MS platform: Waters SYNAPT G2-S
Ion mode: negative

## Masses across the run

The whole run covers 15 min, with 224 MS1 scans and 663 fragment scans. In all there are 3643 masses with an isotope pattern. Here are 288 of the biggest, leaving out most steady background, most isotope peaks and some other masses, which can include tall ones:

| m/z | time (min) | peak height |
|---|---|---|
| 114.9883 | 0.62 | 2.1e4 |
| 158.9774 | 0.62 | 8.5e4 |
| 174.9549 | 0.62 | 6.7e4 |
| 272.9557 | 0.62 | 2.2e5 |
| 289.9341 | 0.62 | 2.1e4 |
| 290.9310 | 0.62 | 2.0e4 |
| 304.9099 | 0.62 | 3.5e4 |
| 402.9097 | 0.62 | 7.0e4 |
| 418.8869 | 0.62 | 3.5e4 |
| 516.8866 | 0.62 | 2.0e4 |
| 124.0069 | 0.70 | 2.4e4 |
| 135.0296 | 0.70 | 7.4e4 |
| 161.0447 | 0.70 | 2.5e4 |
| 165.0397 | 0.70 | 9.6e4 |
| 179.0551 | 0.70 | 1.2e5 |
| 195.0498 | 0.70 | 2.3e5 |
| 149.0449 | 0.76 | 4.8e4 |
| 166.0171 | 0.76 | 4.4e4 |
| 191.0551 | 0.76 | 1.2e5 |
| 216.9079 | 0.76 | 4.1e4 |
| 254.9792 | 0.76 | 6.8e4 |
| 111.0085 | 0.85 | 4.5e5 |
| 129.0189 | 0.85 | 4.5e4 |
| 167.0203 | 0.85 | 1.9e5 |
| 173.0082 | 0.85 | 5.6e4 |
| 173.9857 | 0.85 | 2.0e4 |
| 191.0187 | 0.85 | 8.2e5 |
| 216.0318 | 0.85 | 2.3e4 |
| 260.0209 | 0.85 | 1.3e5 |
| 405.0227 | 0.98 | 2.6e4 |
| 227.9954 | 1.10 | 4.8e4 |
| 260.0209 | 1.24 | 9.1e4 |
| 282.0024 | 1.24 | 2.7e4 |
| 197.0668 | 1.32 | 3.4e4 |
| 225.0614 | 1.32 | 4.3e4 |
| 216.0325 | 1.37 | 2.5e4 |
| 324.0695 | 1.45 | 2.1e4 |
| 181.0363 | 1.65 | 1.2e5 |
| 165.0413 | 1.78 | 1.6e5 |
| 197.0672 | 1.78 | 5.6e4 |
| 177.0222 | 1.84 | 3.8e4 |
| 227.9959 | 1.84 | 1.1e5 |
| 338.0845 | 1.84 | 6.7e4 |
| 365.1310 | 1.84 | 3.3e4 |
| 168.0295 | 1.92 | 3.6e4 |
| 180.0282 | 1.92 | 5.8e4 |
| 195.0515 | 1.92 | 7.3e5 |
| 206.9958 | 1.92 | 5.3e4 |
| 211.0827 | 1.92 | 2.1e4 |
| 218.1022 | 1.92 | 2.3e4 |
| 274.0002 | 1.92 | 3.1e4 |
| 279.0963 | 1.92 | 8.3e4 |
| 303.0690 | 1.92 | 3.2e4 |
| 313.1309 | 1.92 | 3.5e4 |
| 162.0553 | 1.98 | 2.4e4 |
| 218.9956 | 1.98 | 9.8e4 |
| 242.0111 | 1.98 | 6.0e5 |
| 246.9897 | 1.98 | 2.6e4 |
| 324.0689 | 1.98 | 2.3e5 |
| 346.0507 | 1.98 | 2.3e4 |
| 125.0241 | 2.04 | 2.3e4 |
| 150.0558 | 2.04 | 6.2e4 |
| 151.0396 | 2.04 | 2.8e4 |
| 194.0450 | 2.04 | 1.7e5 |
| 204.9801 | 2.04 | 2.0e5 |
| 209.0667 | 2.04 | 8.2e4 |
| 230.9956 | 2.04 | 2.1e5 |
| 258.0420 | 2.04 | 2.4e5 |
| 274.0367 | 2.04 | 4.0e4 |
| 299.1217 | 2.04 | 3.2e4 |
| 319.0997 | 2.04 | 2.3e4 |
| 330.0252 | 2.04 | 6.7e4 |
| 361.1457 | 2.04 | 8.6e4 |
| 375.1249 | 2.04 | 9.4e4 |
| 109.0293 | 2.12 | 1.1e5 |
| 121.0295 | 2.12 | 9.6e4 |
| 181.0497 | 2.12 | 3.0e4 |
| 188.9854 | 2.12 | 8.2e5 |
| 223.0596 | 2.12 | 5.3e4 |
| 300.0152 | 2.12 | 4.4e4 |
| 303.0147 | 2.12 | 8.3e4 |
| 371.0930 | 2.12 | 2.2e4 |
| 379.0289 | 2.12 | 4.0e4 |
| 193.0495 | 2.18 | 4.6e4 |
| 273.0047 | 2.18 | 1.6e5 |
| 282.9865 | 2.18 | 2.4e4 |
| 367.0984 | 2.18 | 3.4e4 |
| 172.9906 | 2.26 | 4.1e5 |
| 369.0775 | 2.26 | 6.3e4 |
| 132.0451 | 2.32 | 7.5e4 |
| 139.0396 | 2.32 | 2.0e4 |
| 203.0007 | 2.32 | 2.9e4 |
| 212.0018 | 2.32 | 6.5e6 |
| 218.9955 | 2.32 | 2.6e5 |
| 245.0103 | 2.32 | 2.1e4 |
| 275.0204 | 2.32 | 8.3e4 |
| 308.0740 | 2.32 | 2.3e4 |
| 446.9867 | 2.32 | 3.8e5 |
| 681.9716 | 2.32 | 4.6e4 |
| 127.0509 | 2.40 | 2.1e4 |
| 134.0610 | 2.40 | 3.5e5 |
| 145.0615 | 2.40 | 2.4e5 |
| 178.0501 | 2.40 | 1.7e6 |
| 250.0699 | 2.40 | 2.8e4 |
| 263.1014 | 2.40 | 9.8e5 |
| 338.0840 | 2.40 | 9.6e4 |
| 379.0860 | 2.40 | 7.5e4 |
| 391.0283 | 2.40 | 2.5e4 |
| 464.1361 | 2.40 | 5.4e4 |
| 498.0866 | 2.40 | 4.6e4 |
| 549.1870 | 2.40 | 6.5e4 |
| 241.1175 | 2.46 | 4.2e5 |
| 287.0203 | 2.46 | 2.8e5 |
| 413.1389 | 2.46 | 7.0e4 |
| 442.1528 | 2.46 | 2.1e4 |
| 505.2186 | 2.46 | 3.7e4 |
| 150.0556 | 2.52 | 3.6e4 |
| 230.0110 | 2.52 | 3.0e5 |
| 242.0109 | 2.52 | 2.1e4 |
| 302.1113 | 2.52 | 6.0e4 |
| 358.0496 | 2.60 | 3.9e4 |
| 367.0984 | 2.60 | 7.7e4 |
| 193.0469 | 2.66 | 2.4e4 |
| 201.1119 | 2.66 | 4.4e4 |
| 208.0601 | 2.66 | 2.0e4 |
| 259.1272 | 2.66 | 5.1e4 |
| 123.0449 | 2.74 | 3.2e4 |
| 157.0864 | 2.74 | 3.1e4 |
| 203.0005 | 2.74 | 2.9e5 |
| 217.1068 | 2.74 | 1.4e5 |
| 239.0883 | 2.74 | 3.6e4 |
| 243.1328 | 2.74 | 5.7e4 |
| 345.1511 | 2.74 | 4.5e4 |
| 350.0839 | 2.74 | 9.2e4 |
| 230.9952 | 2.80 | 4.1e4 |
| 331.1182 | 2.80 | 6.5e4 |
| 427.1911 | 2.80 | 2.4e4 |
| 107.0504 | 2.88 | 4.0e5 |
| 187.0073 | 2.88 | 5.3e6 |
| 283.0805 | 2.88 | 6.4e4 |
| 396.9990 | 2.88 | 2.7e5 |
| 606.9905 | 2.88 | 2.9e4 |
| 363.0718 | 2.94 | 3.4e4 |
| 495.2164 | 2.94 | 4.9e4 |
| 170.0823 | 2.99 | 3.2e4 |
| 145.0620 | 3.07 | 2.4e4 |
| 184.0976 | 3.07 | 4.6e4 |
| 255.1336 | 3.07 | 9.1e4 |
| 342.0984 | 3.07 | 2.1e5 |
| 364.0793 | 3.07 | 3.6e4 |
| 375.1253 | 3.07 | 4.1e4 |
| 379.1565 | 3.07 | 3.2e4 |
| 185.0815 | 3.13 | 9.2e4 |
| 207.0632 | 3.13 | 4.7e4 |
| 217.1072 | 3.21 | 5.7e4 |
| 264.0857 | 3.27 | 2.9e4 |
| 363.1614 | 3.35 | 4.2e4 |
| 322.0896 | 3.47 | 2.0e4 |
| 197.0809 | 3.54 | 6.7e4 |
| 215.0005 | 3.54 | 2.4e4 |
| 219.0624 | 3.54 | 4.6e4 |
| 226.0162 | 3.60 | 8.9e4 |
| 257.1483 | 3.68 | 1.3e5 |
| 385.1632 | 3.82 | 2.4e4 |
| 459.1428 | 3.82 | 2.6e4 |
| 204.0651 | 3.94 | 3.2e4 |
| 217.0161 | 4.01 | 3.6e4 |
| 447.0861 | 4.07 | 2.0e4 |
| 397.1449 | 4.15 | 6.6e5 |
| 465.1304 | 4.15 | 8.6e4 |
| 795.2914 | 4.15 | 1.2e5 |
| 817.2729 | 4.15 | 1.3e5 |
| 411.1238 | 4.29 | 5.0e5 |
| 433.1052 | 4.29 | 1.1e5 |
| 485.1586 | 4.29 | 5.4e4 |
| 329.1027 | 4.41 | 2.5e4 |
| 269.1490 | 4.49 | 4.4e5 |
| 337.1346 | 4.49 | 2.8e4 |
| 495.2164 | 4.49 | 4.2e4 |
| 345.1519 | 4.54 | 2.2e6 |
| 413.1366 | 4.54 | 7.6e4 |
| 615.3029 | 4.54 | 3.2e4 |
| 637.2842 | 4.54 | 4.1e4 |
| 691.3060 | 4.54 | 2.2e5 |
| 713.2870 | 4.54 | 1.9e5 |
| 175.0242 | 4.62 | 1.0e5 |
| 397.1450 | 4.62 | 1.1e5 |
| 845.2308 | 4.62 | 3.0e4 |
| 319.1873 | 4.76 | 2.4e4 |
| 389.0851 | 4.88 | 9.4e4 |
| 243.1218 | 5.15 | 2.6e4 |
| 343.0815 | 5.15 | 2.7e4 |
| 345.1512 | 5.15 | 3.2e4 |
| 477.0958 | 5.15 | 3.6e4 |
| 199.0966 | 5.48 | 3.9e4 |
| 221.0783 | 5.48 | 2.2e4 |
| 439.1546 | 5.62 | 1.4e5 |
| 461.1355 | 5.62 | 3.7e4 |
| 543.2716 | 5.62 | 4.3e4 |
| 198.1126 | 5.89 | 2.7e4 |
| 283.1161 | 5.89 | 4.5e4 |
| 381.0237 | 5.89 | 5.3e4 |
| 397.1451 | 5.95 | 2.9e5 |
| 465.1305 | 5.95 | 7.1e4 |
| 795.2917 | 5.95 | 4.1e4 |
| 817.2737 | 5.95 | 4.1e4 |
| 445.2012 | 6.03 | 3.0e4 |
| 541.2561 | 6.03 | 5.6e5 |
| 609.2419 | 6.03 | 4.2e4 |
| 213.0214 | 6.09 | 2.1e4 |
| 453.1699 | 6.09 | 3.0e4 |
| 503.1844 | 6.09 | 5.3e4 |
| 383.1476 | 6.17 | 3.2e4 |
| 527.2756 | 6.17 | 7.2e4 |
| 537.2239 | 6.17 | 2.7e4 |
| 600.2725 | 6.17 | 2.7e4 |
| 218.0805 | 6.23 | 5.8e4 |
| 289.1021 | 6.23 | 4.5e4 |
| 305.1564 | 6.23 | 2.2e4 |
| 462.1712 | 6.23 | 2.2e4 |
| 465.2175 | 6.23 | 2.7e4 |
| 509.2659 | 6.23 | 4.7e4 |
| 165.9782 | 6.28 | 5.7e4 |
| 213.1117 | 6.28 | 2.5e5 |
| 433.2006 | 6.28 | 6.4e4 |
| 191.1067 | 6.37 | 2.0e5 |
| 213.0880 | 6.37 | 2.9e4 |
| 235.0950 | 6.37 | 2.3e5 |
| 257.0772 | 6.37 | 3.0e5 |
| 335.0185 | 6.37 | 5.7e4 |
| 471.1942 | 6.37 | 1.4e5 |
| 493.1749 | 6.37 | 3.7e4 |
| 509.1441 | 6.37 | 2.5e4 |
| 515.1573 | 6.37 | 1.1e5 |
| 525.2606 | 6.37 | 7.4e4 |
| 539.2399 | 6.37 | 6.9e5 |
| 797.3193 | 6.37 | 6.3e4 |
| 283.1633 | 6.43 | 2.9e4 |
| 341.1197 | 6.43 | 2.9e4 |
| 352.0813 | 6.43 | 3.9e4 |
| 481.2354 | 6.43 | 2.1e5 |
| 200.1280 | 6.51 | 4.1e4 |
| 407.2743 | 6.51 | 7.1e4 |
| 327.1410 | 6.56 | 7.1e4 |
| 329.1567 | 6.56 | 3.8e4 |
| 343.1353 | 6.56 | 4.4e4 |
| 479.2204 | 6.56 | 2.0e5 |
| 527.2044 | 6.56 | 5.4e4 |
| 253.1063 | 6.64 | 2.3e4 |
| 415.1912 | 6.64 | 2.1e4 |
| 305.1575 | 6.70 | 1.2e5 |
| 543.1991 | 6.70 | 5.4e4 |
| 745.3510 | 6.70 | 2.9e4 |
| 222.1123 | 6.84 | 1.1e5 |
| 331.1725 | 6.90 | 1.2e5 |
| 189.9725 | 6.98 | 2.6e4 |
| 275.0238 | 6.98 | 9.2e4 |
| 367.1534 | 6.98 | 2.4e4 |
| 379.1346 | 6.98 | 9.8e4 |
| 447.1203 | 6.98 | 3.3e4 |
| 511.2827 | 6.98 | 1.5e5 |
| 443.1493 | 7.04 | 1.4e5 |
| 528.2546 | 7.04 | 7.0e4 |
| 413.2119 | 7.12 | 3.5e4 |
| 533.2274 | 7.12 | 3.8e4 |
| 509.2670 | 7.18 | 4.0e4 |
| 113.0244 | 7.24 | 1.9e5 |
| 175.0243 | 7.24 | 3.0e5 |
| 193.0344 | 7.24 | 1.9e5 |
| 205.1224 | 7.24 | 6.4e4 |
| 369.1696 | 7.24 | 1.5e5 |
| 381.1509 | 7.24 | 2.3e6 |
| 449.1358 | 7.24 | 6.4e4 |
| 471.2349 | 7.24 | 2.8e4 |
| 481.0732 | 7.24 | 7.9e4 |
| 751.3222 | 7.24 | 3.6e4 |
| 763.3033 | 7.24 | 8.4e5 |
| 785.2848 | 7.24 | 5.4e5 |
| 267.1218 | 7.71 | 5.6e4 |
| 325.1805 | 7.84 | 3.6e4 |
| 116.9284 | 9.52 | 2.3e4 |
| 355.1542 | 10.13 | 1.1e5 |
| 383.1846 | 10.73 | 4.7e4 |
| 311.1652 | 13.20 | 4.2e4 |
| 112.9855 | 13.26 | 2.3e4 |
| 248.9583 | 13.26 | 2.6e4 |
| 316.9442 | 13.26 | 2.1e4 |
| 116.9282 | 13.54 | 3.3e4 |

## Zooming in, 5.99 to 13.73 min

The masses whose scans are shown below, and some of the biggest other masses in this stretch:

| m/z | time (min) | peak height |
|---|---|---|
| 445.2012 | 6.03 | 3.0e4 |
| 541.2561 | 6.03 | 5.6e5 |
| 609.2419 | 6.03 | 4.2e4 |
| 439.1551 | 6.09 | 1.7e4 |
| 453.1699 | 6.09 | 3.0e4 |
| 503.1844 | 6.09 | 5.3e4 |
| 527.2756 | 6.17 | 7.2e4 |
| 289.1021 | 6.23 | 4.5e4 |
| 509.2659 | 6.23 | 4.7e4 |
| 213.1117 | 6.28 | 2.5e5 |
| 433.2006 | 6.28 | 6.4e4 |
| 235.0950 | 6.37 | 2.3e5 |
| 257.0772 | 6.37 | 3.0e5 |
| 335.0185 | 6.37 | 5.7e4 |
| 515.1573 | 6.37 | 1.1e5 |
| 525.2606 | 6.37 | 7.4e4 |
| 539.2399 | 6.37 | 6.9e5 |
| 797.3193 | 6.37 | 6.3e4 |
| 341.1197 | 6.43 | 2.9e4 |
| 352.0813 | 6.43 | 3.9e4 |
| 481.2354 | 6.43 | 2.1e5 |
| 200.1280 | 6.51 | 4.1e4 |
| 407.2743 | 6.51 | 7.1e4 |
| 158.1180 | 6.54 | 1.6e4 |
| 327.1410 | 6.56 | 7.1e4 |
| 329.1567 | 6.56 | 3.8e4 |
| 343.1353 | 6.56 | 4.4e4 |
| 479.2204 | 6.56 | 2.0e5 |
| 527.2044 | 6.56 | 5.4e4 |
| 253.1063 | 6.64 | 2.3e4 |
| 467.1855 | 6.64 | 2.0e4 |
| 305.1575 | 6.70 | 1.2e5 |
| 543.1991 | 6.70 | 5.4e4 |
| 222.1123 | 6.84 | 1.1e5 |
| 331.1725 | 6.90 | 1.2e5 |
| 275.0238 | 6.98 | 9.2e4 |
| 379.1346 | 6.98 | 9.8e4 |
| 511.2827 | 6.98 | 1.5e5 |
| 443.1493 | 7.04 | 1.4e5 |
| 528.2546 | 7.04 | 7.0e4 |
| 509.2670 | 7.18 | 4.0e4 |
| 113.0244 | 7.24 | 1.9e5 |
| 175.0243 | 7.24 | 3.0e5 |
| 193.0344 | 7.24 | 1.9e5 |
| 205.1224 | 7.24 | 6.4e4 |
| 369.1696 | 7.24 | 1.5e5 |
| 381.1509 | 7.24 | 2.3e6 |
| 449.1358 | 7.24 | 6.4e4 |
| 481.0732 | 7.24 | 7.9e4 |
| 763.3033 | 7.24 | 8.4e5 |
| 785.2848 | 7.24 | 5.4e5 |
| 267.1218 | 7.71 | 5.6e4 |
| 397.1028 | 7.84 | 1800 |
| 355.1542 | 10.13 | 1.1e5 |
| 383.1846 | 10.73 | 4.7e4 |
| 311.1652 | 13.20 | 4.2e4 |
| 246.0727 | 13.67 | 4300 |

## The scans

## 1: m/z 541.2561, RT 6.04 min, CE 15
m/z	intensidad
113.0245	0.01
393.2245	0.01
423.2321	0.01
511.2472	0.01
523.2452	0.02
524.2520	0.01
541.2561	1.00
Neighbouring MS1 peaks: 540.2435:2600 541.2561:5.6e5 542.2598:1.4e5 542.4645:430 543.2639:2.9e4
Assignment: Mass differences fit H2O to 523.2452, CH2O to 511.2472. Formula candidates: C29H37N2O8-, score 0.51. The first would be C29H38N2O8 as [M-H]-. If C29H37N2O8-: peaks explained: 523.2452 C29H35N2O7-, 511.2472 C28H35N2O7-, 423.2321 C25H31N2O4-, 113.0245 C5H5O3-.

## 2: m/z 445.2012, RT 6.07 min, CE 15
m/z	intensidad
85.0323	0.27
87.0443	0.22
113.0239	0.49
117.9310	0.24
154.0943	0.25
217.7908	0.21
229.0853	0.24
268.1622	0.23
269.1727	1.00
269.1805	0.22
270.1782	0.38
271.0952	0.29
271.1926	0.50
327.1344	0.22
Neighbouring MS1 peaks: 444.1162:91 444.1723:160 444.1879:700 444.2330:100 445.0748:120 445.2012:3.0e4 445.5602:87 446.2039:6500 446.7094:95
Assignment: No confident match or formula.

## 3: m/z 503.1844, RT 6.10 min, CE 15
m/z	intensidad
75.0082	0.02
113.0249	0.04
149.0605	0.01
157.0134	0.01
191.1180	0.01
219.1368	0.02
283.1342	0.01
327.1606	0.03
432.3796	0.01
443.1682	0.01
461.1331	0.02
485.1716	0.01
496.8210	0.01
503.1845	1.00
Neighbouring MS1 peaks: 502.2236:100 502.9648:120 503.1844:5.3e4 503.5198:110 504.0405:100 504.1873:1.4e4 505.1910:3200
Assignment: Mass differences fit H2O to 485.1716.

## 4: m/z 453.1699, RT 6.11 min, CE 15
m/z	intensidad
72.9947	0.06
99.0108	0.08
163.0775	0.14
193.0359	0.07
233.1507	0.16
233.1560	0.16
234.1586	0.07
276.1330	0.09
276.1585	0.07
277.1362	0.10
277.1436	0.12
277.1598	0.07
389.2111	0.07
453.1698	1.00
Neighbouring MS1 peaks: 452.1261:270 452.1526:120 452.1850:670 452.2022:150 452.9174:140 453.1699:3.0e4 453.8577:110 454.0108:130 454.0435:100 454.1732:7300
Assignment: Mass differences fit C6H8O6 to 277.1362. Formula candidates: C21H29N2O7S-, score 0.09.

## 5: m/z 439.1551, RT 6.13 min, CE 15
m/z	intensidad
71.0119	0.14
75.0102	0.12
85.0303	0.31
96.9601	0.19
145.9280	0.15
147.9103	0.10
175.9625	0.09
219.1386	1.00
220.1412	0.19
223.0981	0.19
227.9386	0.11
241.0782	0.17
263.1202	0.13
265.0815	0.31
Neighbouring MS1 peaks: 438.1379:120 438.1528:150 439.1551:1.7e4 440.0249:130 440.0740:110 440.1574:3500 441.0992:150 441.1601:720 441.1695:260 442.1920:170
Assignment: No confident match or formula.

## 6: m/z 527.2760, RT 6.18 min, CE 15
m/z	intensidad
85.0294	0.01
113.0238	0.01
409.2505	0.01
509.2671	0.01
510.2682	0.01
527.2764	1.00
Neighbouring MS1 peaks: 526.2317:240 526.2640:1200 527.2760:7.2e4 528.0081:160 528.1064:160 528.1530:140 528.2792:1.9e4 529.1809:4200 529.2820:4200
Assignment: Best ion formula, uncertain: C27H41O10-. The selected precursor is its M+2 isotope peak.

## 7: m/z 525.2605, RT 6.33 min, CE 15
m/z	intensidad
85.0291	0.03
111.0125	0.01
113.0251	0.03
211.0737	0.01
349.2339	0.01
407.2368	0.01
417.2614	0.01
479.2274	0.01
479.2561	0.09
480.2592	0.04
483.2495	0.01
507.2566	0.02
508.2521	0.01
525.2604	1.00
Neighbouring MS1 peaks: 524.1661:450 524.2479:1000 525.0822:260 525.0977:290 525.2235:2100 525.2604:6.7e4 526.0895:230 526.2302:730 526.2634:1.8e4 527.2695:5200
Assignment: Mass differences fit C2H2O to 483.2495, CH2O2 to 479.2561.

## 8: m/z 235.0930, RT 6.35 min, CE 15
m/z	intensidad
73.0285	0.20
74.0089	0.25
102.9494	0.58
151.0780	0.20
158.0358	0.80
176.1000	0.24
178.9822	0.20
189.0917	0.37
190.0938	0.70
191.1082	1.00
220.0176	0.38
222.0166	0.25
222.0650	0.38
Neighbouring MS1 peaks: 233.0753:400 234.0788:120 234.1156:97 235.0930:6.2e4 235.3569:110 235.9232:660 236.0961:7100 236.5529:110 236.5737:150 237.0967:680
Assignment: Best ion formula, uncertain: C11H16NaO4-. Another ion of the same compound would help confirm this. Much of the strong signal is not assigned to this ion.

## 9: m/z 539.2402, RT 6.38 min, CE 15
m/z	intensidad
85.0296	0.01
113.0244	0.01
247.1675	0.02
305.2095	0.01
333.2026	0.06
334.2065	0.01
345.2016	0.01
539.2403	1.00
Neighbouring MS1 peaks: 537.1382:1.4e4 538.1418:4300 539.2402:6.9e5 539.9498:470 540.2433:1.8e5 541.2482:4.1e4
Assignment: Formula candidates: C29H35N2O8-, score 0.14.

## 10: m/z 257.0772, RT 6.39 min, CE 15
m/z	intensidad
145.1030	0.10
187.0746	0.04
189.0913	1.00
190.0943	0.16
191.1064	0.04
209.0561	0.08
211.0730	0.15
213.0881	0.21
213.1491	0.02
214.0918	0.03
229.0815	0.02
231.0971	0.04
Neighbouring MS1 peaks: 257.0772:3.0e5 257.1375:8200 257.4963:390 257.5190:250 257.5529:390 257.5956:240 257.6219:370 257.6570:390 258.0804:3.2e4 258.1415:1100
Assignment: Mass differences fit CO2 to 213.0881, CH2O2 to 211.0730. Formula candidates: C12H18O2PS-, score 0.09.

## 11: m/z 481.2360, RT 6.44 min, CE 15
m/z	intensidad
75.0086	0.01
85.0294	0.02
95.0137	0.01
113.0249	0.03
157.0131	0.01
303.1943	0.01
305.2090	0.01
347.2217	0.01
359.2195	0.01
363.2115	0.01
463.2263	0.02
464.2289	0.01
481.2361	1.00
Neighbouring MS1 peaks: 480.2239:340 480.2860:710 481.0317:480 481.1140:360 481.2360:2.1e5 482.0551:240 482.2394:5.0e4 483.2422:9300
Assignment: Best ion formula, uncertain: C25H35O9-. The selected precursor is its M+2 isotope peak. (p = 0.78)

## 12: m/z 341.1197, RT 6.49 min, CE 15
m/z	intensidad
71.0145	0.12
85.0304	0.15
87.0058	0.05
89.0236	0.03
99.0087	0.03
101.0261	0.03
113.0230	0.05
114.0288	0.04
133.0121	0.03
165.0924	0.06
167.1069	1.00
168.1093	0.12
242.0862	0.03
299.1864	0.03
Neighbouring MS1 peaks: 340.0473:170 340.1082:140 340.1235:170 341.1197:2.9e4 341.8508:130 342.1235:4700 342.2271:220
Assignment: Unknown.

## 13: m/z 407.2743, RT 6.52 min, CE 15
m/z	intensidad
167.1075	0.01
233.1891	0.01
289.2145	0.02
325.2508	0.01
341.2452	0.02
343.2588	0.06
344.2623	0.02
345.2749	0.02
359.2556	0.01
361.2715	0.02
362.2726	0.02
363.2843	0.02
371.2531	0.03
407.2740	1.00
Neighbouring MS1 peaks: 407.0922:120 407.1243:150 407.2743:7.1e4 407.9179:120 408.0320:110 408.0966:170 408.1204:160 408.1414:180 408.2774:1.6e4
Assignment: Mass differences fit 2 H2O to 371.2531, CO2 to 363.2843, CH2O2 to 361.2715, CH2O2 + H2O to 343.2588. Formula candidates: C19H39N2O7-, score 0.37.

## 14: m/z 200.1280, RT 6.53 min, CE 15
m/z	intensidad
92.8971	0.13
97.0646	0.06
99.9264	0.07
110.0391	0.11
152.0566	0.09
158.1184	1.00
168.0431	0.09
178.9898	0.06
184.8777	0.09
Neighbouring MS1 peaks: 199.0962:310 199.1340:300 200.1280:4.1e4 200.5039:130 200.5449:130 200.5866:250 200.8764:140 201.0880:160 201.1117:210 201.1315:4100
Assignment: Ion C10H18NO3-, likely [M-H]- of C10H19NO3; structure open. This scan alone may not settle the call. (p = 0.93).
Assigned peaks: 158.1184 C8H16NO2- (C2H2O lost) | 97.0646 C6H9O- (C4H9NO2 lost)
Ranked candidates for C10H19NO3 [M-H]-: 0.13 N-Acetylaminooctanoic acid, CCCCCCC(NC(C)=O)C(=O)O | 0.03 2-acetamido-6-methylheptanoic acid, CC(=O)NC(CCCC(C)C)C(=O)O | 0.84 other

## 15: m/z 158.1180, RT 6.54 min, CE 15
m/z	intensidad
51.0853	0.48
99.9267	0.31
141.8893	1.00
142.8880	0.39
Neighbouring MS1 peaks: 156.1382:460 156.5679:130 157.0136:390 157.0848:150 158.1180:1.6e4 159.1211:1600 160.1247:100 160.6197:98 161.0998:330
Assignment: Best ion formula, uncertain: C8H16NO2-. Much of the strong signal is not assigned to this ion.

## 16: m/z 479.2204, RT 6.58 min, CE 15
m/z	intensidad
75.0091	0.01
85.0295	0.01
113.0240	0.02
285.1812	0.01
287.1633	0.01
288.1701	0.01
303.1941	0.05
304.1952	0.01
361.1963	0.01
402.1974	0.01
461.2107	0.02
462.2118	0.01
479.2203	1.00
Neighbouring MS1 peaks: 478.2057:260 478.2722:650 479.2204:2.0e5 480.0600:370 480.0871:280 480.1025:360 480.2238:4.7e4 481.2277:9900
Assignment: Mass differences fit H2O to 461.2107. Formula candidates: C24H35N2O6S-, score 0.22.

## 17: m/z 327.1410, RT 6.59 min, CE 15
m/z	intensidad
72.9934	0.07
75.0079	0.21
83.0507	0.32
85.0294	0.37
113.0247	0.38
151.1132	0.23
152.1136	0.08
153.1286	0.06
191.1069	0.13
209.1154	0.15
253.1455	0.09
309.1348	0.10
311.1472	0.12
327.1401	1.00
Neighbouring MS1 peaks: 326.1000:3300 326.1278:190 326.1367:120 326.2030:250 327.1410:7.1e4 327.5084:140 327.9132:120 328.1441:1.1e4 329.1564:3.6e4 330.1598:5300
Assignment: Best ion formula, uncertain: C14H24NaO7-. Another ion of the same compound would help confirm this. (p = 0.67).
Assigned peaks: 327.1401 C14H24NaO7- (precursor) | 309.1348 C14H22NaO6- (H2O lost) | 253.1455 C14H21O4- | 209.1154 C10H18NaO3- (C4H6O4 lost) | 153.1286 C10H17O- (C4H7NaO6 lost) | 151.1132 C10H15O- (C4H9NaO6 lost) | 113.0247 C5H5O3- | 85.0294 C4H5O2- | 83.0507 C5H7O- | 75.0079 C2H3O3- | 72.9934 C2HO3-

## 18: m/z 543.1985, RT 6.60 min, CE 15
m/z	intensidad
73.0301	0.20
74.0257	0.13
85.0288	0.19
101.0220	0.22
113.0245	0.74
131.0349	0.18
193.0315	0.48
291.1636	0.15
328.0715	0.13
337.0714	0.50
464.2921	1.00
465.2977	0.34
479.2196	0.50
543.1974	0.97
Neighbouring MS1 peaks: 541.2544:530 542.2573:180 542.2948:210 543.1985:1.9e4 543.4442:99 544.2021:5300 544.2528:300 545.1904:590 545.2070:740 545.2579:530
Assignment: Not annotated.

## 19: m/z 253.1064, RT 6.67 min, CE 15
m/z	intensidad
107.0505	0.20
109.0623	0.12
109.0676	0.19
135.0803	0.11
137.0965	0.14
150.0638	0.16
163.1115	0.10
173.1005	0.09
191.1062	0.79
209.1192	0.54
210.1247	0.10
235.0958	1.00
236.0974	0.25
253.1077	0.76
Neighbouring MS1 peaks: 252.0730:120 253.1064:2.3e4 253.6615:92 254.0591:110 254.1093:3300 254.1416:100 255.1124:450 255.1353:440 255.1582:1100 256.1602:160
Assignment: Best ion formula, uncertain: C13H17O5-. (p = 0.57).
Assigned peaks: 253.1077 C13H17O5- (precursor) | 235.0958 C13H15O4- (H2O lost) | 209.1192 C12H17O3- (CO2 lost) | 137.0965 C9H13O- (C4H4O4 lost) | 135.0803 C9H11O- (C4H6O4 lost) | 107.0505 C7H7O- (C6H10O4 lost)

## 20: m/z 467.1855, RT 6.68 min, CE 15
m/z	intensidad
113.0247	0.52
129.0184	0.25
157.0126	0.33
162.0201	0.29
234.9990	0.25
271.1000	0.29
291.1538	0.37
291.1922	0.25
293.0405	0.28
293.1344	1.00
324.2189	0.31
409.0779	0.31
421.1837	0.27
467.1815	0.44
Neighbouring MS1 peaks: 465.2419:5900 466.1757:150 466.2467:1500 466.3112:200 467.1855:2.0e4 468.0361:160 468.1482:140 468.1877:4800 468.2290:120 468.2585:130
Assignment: Mass differences fit C6H8O6 to 291.1538. Formula candidates: C22H31N2O7S-, score 0.39.

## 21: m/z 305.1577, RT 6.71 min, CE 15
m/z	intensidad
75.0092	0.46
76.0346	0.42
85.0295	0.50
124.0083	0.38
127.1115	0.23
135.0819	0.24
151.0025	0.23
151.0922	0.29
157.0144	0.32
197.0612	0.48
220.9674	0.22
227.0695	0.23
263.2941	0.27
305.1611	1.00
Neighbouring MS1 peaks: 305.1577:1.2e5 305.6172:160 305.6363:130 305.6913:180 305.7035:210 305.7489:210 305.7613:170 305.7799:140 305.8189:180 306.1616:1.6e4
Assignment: Best ion formula, uncertain: C14H25O7-. This scan alone may not settle the call. Much of the strong signal is not assigned to this ion.

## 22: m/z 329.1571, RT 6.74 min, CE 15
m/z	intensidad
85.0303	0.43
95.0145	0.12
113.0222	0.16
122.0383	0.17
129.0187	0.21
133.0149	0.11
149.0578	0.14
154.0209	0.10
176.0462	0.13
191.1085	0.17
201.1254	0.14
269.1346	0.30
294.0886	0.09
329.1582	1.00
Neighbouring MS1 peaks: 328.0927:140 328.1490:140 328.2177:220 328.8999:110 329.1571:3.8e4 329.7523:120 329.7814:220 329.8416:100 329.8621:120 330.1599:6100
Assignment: Best ion formula, uncertain: C16H25O7-. This scan alone may not settle the call.

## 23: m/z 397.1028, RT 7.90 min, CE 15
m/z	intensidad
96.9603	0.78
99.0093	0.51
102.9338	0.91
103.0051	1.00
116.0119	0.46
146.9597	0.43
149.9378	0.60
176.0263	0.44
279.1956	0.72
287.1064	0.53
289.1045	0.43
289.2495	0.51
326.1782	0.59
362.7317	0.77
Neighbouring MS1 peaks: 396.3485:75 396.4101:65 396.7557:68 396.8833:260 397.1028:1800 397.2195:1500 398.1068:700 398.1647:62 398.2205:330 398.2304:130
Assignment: Unassigned. The spectrum may be mixed.

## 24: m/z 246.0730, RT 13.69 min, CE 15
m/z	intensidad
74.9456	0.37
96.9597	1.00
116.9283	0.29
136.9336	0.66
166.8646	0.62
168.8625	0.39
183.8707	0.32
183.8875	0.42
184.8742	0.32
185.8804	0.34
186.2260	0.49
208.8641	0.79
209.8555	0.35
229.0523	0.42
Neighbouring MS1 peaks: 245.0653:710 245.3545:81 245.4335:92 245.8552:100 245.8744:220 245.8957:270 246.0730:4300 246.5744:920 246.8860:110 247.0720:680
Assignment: Likely multiply charged ion. Another ion of the same compound would help confirm this. (p = 0.90)

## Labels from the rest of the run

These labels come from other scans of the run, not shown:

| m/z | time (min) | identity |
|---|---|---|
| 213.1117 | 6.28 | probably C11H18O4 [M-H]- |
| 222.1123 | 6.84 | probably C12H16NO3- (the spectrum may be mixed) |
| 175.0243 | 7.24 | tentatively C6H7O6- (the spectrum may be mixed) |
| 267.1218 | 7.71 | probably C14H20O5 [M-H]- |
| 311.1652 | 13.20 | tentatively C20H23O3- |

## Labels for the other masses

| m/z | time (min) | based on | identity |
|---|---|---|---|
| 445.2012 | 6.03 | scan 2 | unlabelled |
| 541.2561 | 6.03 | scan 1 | unlabelled |
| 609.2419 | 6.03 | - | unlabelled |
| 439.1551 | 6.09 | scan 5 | unlabelled |
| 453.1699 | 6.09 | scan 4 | unlabelled |
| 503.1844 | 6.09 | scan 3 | unlabelled |
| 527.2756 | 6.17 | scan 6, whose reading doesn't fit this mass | unlabelled |
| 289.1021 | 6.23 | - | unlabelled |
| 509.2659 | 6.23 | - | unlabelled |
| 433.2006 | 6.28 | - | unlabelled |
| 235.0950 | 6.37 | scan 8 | tentatively C11H16NaO4- (the spectrum may be mixed) |
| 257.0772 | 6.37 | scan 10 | unlabelled |
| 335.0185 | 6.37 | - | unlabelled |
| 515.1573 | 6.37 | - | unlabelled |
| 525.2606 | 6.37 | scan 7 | unlabelled |
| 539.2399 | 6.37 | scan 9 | unlabelled |
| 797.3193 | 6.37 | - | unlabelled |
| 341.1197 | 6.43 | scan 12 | unlabelled |
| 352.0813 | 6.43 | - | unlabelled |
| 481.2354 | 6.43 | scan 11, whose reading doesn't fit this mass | unlabelled |
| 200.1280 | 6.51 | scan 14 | probably C10H19NO3 [M-H]- |
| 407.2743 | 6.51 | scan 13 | unlabelled |
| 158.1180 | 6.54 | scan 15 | tentatively C8H16NO2- (the spectrum may be mixed) |
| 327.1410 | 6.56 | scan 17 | tentatively C14H24NaO7- |
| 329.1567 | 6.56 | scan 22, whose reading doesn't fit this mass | unlabelled |
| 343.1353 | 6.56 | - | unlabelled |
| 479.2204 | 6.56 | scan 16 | unlabelled |
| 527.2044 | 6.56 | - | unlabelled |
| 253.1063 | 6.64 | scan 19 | tentatively C13H17O5- |
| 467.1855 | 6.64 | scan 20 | unlabelled |
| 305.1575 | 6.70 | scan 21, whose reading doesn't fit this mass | unlabelled |
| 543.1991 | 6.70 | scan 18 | unlabelled |
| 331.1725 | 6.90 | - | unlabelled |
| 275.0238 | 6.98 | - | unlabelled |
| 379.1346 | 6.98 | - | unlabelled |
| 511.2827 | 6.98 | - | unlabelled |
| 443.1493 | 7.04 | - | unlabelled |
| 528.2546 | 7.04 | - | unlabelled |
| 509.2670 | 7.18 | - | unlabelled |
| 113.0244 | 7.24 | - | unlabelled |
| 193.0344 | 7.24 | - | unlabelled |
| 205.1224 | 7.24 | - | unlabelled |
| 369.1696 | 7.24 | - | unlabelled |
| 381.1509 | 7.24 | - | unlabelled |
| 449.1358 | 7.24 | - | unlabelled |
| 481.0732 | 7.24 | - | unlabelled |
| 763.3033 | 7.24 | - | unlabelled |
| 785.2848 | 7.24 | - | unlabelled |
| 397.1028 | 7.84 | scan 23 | unlabelled |
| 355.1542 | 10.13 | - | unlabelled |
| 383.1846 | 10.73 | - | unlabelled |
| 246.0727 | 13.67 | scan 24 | probably a multiply charged ion |